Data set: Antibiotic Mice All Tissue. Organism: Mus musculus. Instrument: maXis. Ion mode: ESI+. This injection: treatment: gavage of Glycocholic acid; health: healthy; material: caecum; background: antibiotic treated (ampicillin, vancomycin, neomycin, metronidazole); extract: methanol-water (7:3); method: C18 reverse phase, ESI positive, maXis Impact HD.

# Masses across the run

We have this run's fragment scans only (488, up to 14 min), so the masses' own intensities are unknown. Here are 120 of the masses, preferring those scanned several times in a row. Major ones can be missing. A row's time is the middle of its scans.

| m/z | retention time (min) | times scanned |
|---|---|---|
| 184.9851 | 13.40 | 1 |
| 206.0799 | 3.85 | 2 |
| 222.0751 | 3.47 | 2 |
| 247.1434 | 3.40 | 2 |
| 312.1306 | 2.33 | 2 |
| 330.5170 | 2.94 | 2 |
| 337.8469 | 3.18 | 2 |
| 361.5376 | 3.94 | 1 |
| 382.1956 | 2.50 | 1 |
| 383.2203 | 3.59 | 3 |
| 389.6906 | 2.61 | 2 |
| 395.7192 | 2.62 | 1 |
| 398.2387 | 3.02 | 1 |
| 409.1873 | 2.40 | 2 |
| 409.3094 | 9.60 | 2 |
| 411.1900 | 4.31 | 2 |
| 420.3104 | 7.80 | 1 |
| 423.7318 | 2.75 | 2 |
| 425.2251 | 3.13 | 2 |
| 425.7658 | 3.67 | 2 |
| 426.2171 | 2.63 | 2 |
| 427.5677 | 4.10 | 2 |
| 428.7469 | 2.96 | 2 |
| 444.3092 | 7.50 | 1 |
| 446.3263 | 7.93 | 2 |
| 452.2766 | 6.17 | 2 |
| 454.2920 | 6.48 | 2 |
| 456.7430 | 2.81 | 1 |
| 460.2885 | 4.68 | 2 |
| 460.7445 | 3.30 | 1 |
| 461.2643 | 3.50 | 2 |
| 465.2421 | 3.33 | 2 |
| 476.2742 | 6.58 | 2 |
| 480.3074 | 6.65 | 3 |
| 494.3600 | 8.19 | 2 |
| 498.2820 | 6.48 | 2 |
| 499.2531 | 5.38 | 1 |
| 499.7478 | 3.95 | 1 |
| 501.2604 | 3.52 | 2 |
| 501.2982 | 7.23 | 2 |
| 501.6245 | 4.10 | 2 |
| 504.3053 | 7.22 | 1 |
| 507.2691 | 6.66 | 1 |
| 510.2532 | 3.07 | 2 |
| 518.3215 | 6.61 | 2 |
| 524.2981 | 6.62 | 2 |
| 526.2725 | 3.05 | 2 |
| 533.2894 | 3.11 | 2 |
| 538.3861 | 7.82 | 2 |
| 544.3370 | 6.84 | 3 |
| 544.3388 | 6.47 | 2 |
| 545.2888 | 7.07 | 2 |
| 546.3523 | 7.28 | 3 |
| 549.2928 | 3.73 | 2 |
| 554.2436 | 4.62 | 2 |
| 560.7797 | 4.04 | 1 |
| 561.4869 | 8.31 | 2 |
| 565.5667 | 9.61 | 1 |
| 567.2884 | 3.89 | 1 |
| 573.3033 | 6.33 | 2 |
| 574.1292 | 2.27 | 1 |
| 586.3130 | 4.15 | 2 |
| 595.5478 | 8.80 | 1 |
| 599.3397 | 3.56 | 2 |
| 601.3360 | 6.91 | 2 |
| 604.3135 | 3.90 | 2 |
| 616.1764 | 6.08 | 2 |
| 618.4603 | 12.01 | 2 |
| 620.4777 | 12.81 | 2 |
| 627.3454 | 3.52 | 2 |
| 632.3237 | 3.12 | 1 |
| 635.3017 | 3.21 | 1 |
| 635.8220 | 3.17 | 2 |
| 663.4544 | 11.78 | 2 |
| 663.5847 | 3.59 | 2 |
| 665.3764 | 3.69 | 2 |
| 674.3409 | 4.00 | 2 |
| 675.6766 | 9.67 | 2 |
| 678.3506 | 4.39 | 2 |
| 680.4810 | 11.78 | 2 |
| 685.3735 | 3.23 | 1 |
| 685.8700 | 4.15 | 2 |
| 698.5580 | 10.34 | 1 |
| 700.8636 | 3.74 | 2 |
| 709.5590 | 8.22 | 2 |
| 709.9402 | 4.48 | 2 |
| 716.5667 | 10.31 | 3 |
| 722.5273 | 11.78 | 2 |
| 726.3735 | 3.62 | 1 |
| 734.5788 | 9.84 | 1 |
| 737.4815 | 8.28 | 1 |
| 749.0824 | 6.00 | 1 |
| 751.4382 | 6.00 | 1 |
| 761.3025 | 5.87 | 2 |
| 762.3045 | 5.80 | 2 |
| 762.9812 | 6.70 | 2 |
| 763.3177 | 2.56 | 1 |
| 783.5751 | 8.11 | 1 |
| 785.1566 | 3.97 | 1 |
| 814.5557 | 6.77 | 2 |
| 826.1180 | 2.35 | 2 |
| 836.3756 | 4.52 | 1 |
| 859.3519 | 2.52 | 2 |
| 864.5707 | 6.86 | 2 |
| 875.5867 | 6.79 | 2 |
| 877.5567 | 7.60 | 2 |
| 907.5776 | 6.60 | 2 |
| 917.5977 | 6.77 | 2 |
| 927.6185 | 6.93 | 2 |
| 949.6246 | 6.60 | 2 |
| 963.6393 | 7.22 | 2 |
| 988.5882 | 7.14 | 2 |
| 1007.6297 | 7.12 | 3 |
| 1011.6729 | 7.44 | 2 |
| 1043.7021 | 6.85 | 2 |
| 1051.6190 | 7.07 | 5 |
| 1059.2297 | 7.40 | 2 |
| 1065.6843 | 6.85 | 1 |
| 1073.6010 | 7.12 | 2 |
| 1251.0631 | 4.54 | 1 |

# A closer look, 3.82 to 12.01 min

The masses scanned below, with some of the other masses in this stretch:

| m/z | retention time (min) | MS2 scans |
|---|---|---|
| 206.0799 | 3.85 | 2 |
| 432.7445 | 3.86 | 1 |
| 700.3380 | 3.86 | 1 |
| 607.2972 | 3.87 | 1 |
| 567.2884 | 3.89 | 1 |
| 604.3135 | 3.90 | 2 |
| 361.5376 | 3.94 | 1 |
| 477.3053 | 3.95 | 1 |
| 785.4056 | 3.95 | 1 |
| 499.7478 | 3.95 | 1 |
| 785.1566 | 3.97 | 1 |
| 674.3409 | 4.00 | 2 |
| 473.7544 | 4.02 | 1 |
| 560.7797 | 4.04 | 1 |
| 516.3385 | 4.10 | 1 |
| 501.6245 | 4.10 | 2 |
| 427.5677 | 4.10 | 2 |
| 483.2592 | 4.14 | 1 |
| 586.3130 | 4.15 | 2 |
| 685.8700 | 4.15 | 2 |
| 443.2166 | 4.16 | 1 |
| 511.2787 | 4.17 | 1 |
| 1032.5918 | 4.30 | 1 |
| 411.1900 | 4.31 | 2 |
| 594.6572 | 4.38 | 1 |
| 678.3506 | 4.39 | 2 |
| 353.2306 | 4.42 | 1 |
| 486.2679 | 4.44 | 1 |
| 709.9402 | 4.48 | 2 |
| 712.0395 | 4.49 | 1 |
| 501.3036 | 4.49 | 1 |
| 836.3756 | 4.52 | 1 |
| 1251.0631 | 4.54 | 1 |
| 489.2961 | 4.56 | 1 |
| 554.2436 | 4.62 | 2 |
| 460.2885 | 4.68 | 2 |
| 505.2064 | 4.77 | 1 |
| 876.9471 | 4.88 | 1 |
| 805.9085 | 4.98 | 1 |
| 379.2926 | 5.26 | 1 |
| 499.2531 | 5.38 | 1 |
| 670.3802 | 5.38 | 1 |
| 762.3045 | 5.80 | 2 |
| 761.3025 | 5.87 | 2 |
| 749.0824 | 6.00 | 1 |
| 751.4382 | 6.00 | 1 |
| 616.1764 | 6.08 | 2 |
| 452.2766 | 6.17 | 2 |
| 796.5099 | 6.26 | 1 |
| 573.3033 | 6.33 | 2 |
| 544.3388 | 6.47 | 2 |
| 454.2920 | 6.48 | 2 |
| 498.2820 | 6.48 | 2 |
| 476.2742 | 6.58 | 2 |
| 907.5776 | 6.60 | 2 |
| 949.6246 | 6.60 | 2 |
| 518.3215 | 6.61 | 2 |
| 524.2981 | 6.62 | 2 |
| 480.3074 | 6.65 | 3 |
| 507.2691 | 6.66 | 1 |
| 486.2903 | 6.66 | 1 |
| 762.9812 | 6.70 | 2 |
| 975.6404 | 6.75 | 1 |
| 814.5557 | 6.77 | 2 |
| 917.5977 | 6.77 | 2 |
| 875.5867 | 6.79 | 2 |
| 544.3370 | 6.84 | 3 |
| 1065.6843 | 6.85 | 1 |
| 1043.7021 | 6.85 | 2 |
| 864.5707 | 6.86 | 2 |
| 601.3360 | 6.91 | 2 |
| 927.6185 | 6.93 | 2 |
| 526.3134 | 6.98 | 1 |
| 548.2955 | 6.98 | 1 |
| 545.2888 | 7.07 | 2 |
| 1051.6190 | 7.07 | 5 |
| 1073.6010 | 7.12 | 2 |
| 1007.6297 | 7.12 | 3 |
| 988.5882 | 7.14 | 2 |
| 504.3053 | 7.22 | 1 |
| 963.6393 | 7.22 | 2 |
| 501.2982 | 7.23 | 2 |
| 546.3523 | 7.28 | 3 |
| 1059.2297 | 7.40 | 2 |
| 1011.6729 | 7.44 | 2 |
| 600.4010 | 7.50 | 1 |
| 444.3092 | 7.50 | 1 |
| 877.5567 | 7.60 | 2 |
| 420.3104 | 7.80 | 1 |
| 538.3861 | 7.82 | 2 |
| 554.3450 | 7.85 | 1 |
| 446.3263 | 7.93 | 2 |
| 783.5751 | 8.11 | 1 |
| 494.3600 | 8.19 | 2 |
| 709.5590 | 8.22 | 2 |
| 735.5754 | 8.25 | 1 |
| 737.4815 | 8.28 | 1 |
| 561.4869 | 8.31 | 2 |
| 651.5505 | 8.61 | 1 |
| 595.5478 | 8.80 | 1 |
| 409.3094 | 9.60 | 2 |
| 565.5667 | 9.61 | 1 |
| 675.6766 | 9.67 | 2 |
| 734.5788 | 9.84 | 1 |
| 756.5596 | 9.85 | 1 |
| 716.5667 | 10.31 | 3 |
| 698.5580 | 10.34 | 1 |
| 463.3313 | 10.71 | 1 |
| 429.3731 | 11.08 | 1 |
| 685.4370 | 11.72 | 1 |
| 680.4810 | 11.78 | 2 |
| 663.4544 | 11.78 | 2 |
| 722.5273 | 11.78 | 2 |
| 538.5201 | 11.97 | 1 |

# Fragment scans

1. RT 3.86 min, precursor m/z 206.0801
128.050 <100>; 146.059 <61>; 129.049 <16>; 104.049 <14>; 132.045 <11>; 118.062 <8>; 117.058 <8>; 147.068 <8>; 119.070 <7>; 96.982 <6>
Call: Losses from the precursor: C2H4O2 to 146.059. Fragment formulas: 132.045 C8H6NO+, 128.050 C9H6N+, 104.049 C7H6N+. [M+H]+ of C11H11NO3; best candidate, uncertain: Methyl oxindole-3-acetate, COC(=O)CC1C(=O)Nc2ccccc21. Likely class: Indoles and derivatives.
Candidates for C11H11NO3 [M+H]+, with the chance of each: 66% Methyl oxindole-3-acetate, COC(=O)CC1C(=O)Nc2ccccc21; 4% 2-(4-oxo-2,3-dihydro-1H-quinolin-2-yl)acetic acid, O=C(O)CC1CC(=O)c2ccccc2N1; 30% other

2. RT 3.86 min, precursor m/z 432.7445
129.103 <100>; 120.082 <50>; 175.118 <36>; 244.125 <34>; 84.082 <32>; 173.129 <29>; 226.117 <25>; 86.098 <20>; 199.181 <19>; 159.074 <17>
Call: No confident match or formula.

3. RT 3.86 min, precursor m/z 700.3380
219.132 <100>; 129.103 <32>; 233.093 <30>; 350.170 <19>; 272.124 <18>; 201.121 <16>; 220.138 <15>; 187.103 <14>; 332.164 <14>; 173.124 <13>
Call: Unknown.

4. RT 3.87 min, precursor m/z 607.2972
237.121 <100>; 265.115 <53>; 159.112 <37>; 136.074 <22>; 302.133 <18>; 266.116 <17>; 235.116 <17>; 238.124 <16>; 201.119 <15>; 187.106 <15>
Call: Not annotated.

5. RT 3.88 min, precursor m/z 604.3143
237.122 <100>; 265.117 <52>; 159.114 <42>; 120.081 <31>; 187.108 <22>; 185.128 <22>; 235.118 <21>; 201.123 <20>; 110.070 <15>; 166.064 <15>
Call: Unassigned.

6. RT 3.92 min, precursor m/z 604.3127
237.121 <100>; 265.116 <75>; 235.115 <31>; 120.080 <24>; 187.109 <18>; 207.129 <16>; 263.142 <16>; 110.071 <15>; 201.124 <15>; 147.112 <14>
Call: Low-mass fragments fit 147.112 C6H15N2O2+, 110.071 C5H8N3+. Commonly read as 110.071 (histidine immonium), though other structures fit.

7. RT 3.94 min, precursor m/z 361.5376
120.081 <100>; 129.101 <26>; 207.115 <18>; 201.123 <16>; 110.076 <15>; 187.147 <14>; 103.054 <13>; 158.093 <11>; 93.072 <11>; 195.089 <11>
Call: Low-mass fragments fit 103.054 C8H7+.

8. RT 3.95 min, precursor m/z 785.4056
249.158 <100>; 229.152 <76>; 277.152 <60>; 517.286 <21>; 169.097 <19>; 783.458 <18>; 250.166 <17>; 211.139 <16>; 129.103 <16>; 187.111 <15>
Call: Not annotated.

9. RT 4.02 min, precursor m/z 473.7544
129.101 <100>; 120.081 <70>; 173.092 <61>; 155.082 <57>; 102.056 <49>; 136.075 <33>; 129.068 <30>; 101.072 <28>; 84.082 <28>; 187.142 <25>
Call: Low-mass fragments fit 102.056 C4H8NO2+.

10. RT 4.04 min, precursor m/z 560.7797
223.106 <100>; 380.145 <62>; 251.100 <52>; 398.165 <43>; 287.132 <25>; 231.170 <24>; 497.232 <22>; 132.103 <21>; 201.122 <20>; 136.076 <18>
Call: Low-mass fragments fit 132.103 C6H14NO2+.

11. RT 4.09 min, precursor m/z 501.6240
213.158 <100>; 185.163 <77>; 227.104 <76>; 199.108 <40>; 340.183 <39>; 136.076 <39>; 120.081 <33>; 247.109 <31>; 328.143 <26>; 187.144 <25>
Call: Low-mass fragments fit 136.076 C8H10NO+. Commonly read as 136.076 (tyrosine immonium), though other structures fit.

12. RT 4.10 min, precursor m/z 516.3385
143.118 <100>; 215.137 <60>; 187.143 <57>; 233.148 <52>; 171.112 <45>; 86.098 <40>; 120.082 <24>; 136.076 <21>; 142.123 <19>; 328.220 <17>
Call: Ion C24H46N5O7+, likely [M+H]+ of C24H45N5O7; structure open. Likely class: Carboxylic acids and derivatives.

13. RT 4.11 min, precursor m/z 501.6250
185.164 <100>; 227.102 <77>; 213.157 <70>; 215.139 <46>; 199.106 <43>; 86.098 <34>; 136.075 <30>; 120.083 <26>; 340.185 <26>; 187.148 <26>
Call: Not annotated.

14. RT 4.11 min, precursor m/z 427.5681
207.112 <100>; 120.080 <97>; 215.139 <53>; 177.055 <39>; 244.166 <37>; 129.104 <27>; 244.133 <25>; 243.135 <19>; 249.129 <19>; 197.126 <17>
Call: Unknown.

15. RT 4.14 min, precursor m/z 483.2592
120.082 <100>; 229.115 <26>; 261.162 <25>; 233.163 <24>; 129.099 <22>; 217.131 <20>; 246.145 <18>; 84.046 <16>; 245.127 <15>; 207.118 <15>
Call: Unassigned.

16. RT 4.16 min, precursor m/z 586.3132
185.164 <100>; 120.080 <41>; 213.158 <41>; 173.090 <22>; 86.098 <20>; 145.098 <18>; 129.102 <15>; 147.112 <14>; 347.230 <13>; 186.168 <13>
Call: Low-mass fragments fit 147.112 C6H15N2O2+.

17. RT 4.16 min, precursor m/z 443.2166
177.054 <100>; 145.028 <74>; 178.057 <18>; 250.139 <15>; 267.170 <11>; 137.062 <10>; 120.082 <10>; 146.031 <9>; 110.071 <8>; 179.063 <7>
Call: Fragments: 267.170 C14H23N2O3+, 177.054 C10H9O3+, 145.028 C9H5O2+. Composition C24H31N2O6+; not identified further. Likely class: Cinnamic acids and derivatives.

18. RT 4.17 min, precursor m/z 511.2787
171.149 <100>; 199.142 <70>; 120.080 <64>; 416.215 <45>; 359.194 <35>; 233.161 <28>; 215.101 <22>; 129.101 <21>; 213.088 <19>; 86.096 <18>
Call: Low-mass fragments fit 86.096 C5H12N+. Commonly read as 86.096 (leucine or isoleucine immonium), though other structures fit.

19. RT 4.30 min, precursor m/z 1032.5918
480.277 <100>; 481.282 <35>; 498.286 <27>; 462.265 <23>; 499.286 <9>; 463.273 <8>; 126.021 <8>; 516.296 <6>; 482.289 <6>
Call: Composition C52H91N2O14S2+; not identified further. What was isolated is the M+1 isotope of that ion.

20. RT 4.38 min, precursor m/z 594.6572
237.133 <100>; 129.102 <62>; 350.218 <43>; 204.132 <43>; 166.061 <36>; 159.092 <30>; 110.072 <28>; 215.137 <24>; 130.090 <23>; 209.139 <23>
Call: Unassigned.

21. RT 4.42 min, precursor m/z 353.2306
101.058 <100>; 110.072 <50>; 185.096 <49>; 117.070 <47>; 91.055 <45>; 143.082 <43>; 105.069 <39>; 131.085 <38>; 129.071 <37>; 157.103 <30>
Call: Low-mass fragments fit 131.085 C10H11+, 117.070 C9H9+.

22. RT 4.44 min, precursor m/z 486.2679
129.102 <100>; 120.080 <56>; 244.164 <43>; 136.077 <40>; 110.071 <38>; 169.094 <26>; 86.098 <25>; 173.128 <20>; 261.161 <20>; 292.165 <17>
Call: Low-mass fragments fit 136.077 C8H10NO+. Commonly read as 136.077 (tyrosine immonium), though other structures fit.

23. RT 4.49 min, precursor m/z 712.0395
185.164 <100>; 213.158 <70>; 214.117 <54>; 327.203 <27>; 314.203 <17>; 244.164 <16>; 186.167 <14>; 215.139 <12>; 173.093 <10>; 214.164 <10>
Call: Not annotated.

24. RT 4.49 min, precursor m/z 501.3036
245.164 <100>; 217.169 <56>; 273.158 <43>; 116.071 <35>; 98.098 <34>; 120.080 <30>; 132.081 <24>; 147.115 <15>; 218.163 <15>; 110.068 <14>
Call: Low-mass fragments fit 132.081 C9H10N+, 116.071 C5H10NO2+.

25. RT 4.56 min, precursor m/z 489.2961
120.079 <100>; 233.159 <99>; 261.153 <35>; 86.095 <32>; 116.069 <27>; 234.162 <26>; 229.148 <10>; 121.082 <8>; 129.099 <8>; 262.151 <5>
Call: Best ion formula, uncertain: C27H41N2O6+.

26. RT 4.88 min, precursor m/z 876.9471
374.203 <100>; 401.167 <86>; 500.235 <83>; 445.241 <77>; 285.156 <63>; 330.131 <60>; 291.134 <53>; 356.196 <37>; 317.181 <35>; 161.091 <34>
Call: Low-mass fragments fit 161.091 C6H13N2O3+.

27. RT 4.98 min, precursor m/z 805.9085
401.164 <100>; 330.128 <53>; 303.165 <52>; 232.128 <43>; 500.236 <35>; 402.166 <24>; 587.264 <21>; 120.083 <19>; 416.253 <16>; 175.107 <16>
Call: Unknown.

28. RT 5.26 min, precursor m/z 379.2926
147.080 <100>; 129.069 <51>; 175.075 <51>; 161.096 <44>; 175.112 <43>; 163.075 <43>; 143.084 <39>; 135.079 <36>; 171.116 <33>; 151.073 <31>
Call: Low-mass fragments fit 129.069 C10H9+. Tentative formulas, best first: C22H39N2O3+, score 0.40.

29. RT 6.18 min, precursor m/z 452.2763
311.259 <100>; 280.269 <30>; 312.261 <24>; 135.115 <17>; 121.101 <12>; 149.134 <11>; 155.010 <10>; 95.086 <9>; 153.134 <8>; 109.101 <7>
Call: Fragments are those of a lysophosphatidylethanolamine. Mass fits LPE 16:1, C21H42NO7P, as [M+H]+.

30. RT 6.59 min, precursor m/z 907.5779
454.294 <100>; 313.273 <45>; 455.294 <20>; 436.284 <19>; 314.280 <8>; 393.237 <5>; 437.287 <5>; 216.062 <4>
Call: Composition C42H89N2O14P2+; not identified further. Likely class: Glycerophospholipids.

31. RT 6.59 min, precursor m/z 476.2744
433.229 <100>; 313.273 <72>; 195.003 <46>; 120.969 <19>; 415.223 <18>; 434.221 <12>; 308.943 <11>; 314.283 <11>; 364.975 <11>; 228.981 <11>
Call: Assigned product ions: 313.273 C19H37O3+, 195.003 C3H9NaO6P+. A weak lead: LPE 16:0, C21H44NO7P, [M+Na]+.

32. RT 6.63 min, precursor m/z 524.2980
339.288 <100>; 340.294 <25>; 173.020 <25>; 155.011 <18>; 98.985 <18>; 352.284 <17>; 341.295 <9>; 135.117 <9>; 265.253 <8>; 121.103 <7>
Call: Fragment formulas: 352.284 C21H38NO3+, 339.288 C21H39O3+, 265.253 C18H33O+, 173.020 C3H10O6P+, 155.011 C3H8O5P+. Tentative: LPS 18:1 (C24H46NO9P, [M+H]+). Belongs to lysophosphatidylserine.

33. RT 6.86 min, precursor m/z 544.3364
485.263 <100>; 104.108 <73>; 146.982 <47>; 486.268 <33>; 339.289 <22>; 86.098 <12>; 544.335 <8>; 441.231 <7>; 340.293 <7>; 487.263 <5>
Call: Assigned product ions: 485.263 C23H43NaO7P+, 146.982 C2H5NaO4P+, 104.108 C5H14NO+. C26H52NO7P, [M+Na]+: LPC 18:1 or an isomer (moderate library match). (lysophosphatidylcholine)

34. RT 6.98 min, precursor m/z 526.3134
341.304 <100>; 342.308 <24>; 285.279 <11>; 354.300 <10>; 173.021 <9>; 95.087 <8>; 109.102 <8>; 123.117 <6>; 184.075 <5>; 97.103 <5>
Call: Peaks explained: 354.300 C21H40NO3+, 341.304 C21H41O3+, 285.279 C18H37O2+. Composition C24H49NO9P+; not identified further. Likely class: Glycerophospholipids.

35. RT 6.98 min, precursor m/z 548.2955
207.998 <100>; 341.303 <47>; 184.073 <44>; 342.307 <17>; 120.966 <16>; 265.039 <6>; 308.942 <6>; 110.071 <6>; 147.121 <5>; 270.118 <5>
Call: Likely the lipid LPS 18:0 (C24H48NO9P, [M+Na]+).

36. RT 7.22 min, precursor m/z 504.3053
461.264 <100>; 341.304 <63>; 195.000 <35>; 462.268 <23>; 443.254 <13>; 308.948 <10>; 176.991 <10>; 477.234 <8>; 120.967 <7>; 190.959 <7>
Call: Tentative: LPE 18:0 (C23H48NO7P, [M+Na]+). Branching and the place of the chain on the backbone are not determined. Compound class: lysophosphatidylethanolamine.

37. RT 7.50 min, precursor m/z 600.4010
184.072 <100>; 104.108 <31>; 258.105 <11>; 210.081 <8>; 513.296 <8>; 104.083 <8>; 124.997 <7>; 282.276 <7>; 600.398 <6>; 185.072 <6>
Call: Assigned product ions: 184.072 C5H15NO4P+, 104.108 C5H14NO+. Level 3: LPC 24:4 | C32H58NO7P | [M+H]+.

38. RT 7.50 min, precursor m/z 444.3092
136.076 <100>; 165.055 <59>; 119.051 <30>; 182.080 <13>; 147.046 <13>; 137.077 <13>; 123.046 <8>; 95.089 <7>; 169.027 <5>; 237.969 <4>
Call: [M+H]+ of FA 18:2 amide of tyrosine, C27H41NO4; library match, given at the level the spectrum supports. Double-bond position and branching are not determined. (N-acyl amide)

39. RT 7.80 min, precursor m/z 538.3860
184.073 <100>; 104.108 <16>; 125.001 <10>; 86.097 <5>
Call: Lipid LPC 19:0 (C27H56NO7P, [M+H]+), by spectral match. Branching and the place of the chain on the backbone are not determined. (lysophosphatidylcholine)

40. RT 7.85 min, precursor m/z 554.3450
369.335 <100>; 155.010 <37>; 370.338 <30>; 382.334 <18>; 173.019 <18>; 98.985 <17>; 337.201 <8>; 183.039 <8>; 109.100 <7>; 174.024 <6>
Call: Composition C26H53NO9P+; not identified further. Likely class: Glycerophospholipids.

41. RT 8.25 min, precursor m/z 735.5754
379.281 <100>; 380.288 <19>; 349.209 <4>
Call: Composition C42H80NaO8+; not identified further. Likely class: Glycerolipids.

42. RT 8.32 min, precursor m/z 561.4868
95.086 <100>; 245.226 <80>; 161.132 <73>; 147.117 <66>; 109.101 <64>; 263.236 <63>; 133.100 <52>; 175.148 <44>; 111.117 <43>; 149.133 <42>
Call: Assigned product ions: 263.236 C18H31O+, 245.226 C18H29+, 161.132 C12H17+, 147.117 C11H15+, 109.101 C8H13+, 95.086 C7H11+. Composition C36H65O4+; not identified further. Likely class: Fatty Acyls.

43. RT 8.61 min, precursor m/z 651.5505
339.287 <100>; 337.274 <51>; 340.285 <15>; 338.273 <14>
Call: Composition C38H76NaO6+; not identified further. Likely class: Fatty Acyls.

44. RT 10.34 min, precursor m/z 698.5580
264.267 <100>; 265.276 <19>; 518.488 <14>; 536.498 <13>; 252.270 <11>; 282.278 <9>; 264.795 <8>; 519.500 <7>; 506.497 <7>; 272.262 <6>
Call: The fragments point to hexosylceramide: HexCer 18:1;O2/16:1, C40H75NO8, [M+H]+.

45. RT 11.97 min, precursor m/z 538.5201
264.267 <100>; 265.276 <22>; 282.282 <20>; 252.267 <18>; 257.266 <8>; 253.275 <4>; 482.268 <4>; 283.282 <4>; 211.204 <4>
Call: Fragments are those of a ceramide. Mass fits Cer 18:1;O2/16:0, C34H67NO3, as [M+H]+. Double-bond positions are not determined.

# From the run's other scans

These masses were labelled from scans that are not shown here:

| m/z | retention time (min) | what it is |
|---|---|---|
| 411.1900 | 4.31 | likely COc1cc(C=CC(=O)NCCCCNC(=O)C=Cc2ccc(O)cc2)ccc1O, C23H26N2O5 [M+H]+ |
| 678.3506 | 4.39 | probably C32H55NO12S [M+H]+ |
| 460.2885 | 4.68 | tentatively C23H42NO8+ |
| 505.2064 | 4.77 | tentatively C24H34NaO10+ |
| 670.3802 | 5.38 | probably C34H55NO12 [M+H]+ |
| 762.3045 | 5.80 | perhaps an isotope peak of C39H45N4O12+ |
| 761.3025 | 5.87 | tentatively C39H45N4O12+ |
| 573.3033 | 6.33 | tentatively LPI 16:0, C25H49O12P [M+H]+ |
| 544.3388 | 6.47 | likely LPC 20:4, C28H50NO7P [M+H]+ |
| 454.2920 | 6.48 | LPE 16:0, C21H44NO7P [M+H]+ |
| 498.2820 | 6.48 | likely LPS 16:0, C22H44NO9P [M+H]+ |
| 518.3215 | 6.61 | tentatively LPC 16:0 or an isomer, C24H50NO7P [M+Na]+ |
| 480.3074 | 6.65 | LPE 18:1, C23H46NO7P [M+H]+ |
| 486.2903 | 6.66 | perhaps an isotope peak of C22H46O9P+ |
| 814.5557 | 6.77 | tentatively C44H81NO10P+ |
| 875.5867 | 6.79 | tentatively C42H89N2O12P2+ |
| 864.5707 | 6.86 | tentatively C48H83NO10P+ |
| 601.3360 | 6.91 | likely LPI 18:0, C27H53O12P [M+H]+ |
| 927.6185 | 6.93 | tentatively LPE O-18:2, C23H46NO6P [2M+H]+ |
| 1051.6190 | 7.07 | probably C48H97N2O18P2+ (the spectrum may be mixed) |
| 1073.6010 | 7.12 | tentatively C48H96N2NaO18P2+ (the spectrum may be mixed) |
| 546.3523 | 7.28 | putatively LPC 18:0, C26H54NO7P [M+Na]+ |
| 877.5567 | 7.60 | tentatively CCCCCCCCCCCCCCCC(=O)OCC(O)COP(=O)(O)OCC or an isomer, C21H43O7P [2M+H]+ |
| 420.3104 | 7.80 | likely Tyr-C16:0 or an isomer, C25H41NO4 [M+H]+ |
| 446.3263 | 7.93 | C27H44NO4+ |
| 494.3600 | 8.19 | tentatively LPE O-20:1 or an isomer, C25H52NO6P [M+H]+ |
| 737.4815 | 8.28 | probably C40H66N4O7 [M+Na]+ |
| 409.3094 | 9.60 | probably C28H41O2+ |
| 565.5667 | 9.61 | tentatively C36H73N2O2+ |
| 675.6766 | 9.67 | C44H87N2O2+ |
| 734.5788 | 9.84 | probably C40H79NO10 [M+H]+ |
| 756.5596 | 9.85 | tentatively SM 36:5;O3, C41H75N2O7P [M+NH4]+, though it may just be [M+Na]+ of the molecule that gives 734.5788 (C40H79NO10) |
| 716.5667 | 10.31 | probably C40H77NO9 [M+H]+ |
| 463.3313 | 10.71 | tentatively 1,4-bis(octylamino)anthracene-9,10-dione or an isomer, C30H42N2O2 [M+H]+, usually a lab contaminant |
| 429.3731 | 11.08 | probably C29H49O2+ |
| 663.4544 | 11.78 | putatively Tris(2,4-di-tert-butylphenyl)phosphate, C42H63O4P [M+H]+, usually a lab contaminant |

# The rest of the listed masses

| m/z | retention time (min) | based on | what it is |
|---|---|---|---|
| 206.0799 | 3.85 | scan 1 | tentatively Methyl oxindole-3-acetate, C11H11NO3 [M+H]+ |
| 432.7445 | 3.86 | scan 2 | unknown |
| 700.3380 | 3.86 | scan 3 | unknown |
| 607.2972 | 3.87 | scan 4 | unknown |
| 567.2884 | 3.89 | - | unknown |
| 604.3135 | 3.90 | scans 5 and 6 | unknown |
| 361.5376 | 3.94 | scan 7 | unknown |
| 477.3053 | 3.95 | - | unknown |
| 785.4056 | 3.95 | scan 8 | unknown |
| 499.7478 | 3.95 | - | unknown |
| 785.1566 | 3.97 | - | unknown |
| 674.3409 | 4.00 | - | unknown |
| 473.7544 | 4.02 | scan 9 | unknown |
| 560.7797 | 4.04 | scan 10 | unknown |
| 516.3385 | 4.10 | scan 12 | probably C24H45N5O7 [M+H]+ |
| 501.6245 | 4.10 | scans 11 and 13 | unknown |
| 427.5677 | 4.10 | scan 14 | unknown |
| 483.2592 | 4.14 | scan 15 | unknown |
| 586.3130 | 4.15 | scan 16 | unknown |
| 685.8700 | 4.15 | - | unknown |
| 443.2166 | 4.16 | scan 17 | C24H31N2O6+ |
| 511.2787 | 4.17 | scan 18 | unknown |
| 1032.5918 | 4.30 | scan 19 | perhaps an isotope peak of C52H91N2O14S2+ |
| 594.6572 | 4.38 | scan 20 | unknown |
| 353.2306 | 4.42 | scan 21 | unknown |
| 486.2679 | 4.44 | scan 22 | unknown |
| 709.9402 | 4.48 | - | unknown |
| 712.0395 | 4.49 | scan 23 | unknown |
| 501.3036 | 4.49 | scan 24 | unknown |
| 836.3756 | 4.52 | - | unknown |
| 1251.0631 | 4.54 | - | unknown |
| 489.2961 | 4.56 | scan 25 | tentatively C27H41N2O6+ |
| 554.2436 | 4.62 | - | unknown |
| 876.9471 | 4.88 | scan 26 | unknown |
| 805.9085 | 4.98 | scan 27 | unknown |
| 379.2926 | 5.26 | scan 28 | unknown |
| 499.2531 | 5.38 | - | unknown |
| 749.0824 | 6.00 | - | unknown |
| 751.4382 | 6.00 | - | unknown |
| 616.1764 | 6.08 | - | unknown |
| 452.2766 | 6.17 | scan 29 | LPE 16:1, C21H42NO7P [M+H]+ |
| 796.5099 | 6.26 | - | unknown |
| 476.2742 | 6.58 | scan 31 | tentatively LPE 16:0, C21H44NO7P [M+Na]+ |
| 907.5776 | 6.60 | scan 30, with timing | probably [2M+H]+ of the molecule that gives 476.2742 (tentatively LPE 16:0) |
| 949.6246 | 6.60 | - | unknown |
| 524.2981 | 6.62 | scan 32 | tentatively LPS 18:1 or an isomer, C24H46NO9P [M+H]+ |
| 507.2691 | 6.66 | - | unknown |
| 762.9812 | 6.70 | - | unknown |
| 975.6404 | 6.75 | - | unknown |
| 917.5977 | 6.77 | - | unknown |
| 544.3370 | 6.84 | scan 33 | tentatively LPC 18:1 or an isomer, C26H52NO7P [M+Na]+ |
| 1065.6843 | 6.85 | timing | probably [2M+Na]+ of the molecule that gives 544.3370 (tentatively LPC 18:1 or an isomer) |
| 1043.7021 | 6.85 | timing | probably [2M+H]+ of the molecule that gives 544.3370 (tentatively LPC 18:1 or an isomer) |
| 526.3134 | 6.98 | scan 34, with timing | probably [M+H]+ of the molecule that gives 548.2955 (likely LPS 18:0) |
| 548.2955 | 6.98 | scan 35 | likely LPS 18:0, C24H48NO9P [M+Na]+ |
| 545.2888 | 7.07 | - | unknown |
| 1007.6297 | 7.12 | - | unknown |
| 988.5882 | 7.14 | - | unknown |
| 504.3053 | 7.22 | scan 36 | tentatively LPE 18:0 or an isomer, C23H48NO7P [M+Na]+ |
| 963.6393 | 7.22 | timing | probably [2M+H]+ of the molecule that gives 504.3053 (tentatively LPE 18:0 or an isomer) |
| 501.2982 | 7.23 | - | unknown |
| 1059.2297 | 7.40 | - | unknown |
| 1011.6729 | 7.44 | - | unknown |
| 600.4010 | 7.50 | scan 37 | LPC 24:4, C32H58NO7P [M+H]+ |
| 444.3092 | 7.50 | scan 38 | putatively FA 18:2 amide of tyrosine, C27H41NO4 [M+H]+ |
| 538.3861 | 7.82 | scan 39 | putatively LPC 19:0, C27H56NO7P [M+H]+ |
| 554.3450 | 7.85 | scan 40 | C26H53NO9P+ |
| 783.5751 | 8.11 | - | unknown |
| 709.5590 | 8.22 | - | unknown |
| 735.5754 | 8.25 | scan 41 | C42H80NaO8+ |
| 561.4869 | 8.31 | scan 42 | C36H65O4+ |
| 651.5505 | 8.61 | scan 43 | C38H76NaO6+ |
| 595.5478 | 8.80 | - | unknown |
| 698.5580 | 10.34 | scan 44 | HexCer 18:1;O2/16:1, C40H75NO8 [M+H]+ |
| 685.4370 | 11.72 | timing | probably [M+Na]+ of the molecule that gives 663.4544 (putatively Tris(2,4-di-tert-butylphenyl)phosphate), usually a lab contaminant |
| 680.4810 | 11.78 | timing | probably [M+NH4]+ of the molecule that gives 663.4544 (putatively Tris(2,4-di-tert-butylphenyl)phosphate), usually a lab contaminant |
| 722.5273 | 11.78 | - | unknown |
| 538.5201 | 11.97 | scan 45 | Cer 18:1;O2/16:0, C34H67NO3 [M+H]+ |

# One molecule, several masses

- At 6.58 min, 2 masses probably come from one molecule, tentatively LPE 16:0 (C21H44NO7P): 476.2742 [M+Na]+ and 907.5776 [2M+H]+.
- At 6.84 min, 3 masses probably come from one molecule, tentatively LPC 18:1 or an isomer (C26H52NO7P): 544.3370 [M+Na]+, 1043.7021 [2M+H]+ and 1065.6843 [2M+Na]+.
- At 6.98 min, 2 masses probably come from one molecule, likely LPS 18:0 (C24H48NO9P): 548.2955 [M+Na]+ and 526.3134 [M+H]+.
- At 7.22 min, 2 masses probably come from one molecule, tentatively LPE 18:0 or an isomer (C23H48NO7P): 504.3053 [M+Na]+ and 963.6393 [2M+H]+.
- At 11.78 min, 3 masses probably come from one molecule, putatively Tris(2,4-di-tert-butylphenyl)phosphate (C42H63O4P), usually a lab contaminant: 663.4544 [M+H]+, 685.4370 [M+Na]+ and 680.4810 [M+NH4]+.